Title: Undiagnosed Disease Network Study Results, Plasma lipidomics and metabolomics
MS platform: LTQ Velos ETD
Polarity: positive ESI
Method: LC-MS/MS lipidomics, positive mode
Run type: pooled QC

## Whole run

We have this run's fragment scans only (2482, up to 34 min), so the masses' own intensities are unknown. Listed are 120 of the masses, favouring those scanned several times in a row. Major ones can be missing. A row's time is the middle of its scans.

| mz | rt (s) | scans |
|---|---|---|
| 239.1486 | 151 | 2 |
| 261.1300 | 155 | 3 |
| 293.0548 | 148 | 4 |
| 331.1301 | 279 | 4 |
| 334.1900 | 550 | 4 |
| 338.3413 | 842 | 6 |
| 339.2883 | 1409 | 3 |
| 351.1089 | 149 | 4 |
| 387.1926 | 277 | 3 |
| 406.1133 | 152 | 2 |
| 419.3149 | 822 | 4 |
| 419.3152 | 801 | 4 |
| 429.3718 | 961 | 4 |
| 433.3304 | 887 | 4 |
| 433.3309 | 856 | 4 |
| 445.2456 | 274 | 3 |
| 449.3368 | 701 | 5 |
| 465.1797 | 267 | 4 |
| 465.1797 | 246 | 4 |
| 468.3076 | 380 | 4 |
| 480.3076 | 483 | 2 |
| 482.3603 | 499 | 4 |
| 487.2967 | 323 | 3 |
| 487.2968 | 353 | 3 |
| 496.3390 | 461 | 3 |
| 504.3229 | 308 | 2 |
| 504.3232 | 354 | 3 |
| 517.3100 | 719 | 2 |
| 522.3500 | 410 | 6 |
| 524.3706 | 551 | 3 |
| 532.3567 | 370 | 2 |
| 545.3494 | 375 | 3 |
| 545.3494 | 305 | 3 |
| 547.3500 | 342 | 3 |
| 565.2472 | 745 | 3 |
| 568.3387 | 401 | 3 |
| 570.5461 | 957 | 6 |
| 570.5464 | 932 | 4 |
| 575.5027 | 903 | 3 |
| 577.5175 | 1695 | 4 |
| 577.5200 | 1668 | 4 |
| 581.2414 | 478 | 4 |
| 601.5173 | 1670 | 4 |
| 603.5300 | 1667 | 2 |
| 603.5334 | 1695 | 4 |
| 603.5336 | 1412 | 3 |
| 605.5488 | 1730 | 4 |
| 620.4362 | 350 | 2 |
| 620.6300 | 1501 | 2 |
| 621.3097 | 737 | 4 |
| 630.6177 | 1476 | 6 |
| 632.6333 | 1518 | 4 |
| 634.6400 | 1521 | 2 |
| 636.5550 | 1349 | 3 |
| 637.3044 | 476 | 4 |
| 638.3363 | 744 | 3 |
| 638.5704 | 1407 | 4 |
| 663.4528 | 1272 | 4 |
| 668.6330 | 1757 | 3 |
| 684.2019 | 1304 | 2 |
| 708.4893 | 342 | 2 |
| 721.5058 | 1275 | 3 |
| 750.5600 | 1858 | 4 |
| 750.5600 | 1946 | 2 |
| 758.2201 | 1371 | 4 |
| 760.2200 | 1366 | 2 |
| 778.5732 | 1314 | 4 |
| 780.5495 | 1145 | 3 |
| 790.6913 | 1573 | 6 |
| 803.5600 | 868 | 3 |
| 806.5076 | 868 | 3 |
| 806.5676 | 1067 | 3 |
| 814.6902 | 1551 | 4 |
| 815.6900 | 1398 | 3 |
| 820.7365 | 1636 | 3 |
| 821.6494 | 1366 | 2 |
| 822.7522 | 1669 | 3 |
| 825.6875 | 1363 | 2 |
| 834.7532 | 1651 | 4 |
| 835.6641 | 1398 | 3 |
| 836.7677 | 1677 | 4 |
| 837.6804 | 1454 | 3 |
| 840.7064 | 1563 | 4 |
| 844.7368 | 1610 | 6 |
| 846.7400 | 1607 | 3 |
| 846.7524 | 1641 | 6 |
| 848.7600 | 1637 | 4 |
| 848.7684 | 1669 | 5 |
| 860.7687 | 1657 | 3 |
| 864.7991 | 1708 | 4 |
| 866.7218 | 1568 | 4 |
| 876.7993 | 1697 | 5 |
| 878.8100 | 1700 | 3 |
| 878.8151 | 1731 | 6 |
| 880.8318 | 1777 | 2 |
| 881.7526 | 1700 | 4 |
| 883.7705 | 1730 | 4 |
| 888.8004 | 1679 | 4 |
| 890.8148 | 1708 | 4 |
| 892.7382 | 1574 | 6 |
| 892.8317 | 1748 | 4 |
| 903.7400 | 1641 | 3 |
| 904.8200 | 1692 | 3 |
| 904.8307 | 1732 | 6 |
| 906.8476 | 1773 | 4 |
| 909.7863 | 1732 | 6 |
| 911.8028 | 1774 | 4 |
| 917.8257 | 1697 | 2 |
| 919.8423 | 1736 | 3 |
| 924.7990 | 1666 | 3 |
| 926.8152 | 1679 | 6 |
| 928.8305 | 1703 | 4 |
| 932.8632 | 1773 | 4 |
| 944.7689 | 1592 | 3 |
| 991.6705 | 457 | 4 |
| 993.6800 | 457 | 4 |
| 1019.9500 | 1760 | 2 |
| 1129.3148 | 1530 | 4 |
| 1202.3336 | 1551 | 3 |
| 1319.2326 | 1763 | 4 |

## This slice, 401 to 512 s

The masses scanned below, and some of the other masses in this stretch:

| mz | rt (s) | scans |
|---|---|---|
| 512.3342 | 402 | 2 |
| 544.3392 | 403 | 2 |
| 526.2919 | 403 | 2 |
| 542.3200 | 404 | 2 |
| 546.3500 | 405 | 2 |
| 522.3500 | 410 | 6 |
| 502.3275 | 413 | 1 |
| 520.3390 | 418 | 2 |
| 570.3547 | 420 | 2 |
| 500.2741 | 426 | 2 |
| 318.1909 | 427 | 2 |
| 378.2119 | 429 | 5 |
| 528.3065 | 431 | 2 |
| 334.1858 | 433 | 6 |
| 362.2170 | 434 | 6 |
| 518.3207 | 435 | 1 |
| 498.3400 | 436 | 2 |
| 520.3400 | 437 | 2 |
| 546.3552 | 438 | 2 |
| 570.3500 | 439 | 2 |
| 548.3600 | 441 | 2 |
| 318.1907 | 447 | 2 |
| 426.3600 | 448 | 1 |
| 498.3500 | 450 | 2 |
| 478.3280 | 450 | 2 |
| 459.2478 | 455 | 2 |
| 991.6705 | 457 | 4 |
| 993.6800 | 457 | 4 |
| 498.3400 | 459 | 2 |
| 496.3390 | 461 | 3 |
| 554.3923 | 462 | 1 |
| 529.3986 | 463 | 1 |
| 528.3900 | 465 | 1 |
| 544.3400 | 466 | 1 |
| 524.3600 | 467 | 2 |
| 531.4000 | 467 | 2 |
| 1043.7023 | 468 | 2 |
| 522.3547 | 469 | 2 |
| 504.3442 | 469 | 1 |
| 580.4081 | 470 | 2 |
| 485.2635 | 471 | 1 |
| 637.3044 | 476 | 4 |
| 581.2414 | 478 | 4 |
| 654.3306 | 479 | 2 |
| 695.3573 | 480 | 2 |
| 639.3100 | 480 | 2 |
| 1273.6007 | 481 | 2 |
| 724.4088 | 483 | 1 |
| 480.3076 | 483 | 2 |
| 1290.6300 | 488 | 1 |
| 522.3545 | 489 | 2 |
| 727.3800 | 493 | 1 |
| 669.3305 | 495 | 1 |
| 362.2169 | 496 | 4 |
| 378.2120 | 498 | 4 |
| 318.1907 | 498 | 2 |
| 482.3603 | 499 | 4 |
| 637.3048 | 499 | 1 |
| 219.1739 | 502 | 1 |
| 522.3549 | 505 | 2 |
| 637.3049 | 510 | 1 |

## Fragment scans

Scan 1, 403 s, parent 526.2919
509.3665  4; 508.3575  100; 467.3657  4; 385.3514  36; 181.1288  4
Ion formula C27H45NO7P+; adduct and structure open. This scan alone may not settle the call.

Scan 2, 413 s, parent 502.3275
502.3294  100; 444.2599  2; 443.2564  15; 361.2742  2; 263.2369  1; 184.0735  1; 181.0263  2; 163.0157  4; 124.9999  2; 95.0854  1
Ion formula probably C26H49NO6P+.

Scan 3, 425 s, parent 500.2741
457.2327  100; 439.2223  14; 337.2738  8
Assigned ions: 457.2327 C21H39NaO7P+, 439.2223 C21H37NaO6P+. A weak lead: LPE 18:2, C23H44NO7P, [M+Na]+.

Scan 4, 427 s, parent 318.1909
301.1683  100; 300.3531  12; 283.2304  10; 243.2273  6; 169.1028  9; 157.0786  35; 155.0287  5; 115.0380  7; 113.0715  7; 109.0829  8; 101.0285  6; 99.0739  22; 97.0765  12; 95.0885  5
Ion formula probably C15H28NO6+. This scan alone may not settle the call.

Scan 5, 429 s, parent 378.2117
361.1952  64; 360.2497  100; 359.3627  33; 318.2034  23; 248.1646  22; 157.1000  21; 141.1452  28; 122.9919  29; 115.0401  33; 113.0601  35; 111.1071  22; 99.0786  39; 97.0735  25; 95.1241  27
By mass alone: 113.0601 C6H9O2+.

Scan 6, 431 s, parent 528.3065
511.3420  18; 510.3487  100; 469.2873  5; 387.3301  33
Ion formula C27H47NO7P+; adduct and structure open. This scan alone may not settle the call. Much of the strong signal is not assigned to this ion.

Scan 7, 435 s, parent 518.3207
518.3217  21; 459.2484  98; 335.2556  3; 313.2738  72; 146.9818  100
Losses from the precursor: C3H9N to 459.2484. Fragment formulas: 459.2484 C21H41NaO7P+, 313.2738 C19H37O3+, 146.9818 C2H5NaO4P+. A weak lead: LPC 16:0, C24H50NO7P, [M+Na]+.

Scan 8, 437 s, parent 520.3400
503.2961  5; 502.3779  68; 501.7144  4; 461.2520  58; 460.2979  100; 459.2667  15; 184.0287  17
Ion formula C26H51NO7P+; adduct and structure open. This scan alone may not settle the call.

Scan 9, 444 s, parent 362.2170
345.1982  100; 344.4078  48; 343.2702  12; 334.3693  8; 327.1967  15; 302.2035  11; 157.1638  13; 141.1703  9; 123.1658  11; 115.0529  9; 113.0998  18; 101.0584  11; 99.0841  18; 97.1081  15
Ion formula C17H32NO7+; adduct and structure open. This scan alone may not settle the call.

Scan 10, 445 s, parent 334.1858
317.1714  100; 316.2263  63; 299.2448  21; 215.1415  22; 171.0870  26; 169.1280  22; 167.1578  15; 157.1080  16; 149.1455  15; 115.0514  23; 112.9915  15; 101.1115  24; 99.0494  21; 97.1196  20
Ion formula C15H28NO7+; adduct and structure open. This scan alone may not settle the call.

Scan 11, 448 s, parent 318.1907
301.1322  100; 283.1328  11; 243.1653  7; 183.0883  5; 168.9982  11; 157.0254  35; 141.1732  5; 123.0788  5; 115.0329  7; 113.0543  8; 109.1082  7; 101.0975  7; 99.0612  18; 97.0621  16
Ion formula C15H28NO6+; adduct and structure open. This scan alone may not settle the call. Much of the strong signal is not assigned to this ion.

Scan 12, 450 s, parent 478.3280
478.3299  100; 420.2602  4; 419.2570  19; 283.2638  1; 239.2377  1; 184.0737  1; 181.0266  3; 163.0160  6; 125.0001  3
Assigned ions: 163.0160 C5H8O4P+, 125.0001 C2H6O4P+. Ion formula C24H49NO6P+; adduct and structure open.

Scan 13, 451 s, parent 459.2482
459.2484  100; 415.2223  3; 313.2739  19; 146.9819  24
Peaks explained: 415.2223 C19H37NaO6P+, 313.2739 C19H37O3+, 146.9819 C2H5NaO4P+. Tentatively C=COP(=O)(O)OCC(O)COC(=O)CCCCCCCCCCCCCCC or a related isomer (C21H41O7P, [M+Na]+). Class: Glycerophospholipids.
Candidates for C21H41O7P [M+Na]+, with the chance of each: C=COP(=O)(O)OCC(O)COC(=O)CCCCCCCCCCCCCCC: 0.25 | CCCCCCCCCCCCCCCC(=O)OCC(O)COP1(=O)OCCO1 (in silico): 0.10 | something else: 0.65

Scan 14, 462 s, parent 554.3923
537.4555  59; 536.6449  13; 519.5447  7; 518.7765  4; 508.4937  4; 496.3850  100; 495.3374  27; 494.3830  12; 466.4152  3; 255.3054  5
Ion formula probably C26H57N3O7P+. This scan alone may not settle the call.

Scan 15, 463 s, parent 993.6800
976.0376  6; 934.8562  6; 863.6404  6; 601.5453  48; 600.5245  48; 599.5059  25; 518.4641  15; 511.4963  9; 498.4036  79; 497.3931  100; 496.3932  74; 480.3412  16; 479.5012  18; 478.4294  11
Ion formula probably C48H101N2O14P2+. What was isolated is the M+2 isotope of that ion.

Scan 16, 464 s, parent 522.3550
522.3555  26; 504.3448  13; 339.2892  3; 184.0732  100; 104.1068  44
Fragments: 504.3448 C26H51NO6P+, 184.0732 C5H15NO4P+, 104.1068 C5H14NO+. [M+H]+ of LPC 18:1, C26H52NO7P (rule-based lipid annotation).

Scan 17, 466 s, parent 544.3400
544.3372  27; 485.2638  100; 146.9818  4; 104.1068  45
Ion formula probably C28H51NO7P+.

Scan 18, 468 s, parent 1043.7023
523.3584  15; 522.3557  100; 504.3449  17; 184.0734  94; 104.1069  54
Elutes with scan 16, and together they fit one molecule, C26H52NO7P, as [M+H]+ there and [2M+H]+ here. That would make the ion C52H105N2O14P2+.

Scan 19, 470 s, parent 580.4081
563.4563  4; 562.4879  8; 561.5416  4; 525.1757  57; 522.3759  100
Ion formula probably C28H59N3O7P+. This scan alone may not settle the call.

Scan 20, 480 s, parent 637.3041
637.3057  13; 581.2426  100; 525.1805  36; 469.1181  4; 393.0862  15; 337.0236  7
Losses from the precursor: C4H8 to 581.2426. Ion formula probably C33H51O8P2+. Another ion of the same compound would help confirm this.

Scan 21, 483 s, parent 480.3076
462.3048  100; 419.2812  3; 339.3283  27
Ion formula probably C23H47NO7P+. This scan alone may not settle the call. Much of the strong signal is not assigned to this ion.

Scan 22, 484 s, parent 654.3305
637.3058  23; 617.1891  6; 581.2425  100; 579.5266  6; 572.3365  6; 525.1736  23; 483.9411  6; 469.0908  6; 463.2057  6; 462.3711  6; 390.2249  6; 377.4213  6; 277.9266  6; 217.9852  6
Losses from the precursor: NH3 to 637.3058. Assigned ions: 637.3058 C33H51O8P2+, 581.2425 C29H43O8P2+. Ion formula probably C33H54NO8P2+.
Candidates for C33H50O8P2 [M+NH4]+, with the chance of each: CC(C)(C)c1ccc(OP2(=O)OCC3(CO2)COP(=O)(Oc2ccc(C(C)(C)C)cc2C(C)(C)C)OC3)c(C(C)(C)C)c1: 0.33 | something else: 0.67

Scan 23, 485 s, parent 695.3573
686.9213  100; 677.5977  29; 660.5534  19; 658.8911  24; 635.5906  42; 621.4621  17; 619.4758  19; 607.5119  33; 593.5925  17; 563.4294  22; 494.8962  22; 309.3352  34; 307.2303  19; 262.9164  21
Ion formula probably C35H57N2O8P2+. Another ion of the same compound would help confirm this. Much of the strong signal is not assigned to this ion.

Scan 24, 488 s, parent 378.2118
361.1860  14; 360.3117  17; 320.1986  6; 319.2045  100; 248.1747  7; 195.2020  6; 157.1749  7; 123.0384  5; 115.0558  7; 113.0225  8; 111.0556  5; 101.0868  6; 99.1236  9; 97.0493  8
Losses from the precursor: NH3 to 361.1860. Ion formula probably C17H32NO8+. This scan alone may not settle the call. Much of the strong signal is not assigned to this ion.

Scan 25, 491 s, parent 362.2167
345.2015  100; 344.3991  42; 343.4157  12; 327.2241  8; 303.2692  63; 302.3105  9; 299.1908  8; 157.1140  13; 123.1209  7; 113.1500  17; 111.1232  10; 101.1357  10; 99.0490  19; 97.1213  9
Ion formula C17H32NO7+; adduct and structure open. This scan alone may not settle the call. Much of the strong signal is not assigned to this ion.

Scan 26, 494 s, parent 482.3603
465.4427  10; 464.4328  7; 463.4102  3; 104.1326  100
Ion formula C24H53NO6P+; adduct and structure open. This scan alone may not settle the call. Much of the strong signal is not assigned to this ion.

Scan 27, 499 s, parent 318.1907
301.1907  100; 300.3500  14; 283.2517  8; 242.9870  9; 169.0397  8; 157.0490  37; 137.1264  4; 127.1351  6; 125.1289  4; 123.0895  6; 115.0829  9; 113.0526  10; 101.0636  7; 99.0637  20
Ion formula C15H28NO6+; adduct and structure open. This scan alone may not settle the call.

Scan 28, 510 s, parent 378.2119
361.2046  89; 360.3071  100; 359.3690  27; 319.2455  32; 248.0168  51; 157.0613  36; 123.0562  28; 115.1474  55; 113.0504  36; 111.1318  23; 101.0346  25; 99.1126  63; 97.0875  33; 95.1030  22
By mass alone: 115.1474 C8H19+, 101.0346 C3H5N2O2+.

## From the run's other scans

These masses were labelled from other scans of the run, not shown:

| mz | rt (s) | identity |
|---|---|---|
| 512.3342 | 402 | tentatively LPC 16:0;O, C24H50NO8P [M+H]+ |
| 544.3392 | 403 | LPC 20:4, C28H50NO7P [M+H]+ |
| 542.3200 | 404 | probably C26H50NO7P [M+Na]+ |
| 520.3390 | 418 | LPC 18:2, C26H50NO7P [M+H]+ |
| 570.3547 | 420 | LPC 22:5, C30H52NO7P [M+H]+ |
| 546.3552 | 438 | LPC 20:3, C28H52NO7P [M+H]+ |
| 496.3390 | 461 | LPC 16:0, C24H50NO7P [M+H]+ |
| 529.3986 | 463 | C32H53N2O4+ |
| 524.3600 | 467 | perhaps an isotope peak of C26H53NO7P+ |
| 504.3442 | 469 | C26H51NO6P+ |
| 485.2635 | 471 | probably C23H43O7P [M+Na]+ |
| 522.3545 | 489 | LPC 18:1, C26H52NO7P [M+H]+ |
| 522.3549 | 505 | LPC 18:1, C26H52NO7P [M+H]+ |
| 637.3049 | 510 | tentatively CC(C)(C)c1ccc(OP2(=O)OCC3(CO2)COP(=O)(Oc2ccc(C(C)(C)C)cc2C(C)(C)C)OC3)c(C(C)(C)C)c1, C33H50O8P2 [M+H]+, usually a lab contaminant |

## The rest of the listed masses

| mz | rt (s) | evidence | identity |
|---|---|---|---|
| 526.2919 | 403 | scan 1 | probably C27H45NO7P+ |
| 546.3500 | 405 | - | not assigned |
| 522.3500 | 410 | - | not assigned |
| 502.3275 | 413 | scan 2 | tentatively C26H49NO6P+ |
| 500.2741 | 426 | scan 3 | tentatively LPE 18:2, C23H44NO7P [M+Na]+ |
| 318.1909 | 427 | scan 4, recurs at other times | tentatively C15H28NO6+ (perhaps background, or a peak's tail) |
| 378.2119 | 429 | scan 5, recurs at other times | not assigned (perhaps background, or a peak's tail) |
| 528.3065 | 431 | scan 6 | probably C27H47NO7P+ (the spectrum may be mixed) |
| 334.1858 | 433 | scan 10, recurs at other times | probably C15H28NO7+ (perhaps background, or a peak's tail) |
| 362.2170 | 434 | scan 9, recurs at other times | probably C17H32NO7+ (perhaps background, or a peak's tail) |
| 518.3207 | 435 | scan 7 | tentatively LPC 16:0, C24H50NO7P [M+Na]+ |
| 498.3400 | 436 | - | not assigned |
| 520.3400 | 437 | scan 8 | probably C26H51NO7P+ |
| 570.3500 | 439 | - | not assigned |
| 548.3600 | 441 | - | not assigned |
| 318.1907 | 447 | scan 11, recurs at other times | probably C15H28NO6+ (the spectrum may be mixed) (perhaps background, or a peak's tail) |
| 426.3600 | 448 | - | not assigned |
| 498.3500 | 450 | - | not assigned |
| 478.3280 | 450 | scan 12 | probably C24H49NO6P+ |
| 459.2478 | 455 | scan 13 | tentatively C=COP(=O)(O)OCC(O)COC(=O)CCCCCCCCCCCCCCC or an isomer, C21H41O7P [M+Na]+ |
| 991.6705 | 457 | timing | probably [2M+H]+ of the molecule that gives 496.3390 (LPC 16:0) |
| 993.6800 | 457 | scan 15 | perhaps an isotope peak of C48H101N2O14P2+ |
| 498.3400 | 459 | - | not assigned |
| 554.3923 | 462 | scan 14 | tentatively C26H57N3O7P+ |
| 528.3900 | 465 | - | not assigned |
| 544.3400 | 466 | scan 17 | tentatively C28H51NO7P+ |
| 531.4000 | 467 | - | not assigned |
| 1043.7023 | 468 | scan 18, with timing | probably [2M+H]+ of the molecule that gives 522.3547 (LPC 18:1) |
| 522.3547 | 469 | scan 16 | LPC 18:1, C26H52NO7P [M+H]+ |
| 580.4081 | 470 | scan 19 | tentatively C28H59N3O7P+ |
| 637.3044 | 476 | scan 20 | tentatively C33H51O8P2+ |
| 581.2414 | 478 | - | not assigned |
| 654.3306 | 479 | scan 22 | tentatively C33H54NO8P2+ |
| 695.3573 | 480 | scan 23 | tentatively C35H57N2O8P2+ (the spectrum may be mixed) |
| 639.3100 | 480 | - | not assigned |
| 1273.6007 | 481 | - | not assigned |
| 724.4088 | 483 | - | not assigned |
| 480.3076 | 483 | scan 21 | tentatively C23H47NO7P+ (the spectrum may be mixed) |
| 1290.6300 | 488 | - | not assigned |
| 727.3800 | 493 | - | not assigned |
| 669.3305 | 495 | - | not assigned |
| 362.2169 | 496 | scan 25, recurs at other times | probably C17H32NO7+ (the spectrum may be mixed) (perhaps background, or a peak's tail) |
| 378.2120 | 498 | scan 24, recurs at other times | tentatively C17H32NO8+ (the spectrum may be mixed) (perhaps background, or a peak's tail) |
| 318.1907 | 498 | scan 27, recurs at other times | probably C15H28NO6+ (perhaps background, or a peak's tail) |
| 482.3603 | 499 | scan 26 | probably C24H53NO6P+ (the spectrum may be mixed) |
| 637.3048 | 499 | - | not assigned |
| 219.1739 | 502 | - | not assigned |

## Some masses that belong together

- At 461 s, 2 masses probably come from one molecule, LPC 16:0 (C24H50NO7P): 496.3390 [M+H]+ and 991.6705 [2M+H]+.
- At 469 s, 2 masses probably come from one molecule, LPC 18:1 (C26H52NO7P): 522.3547 [M+H]+ and 1043.7023 [2M+H]+.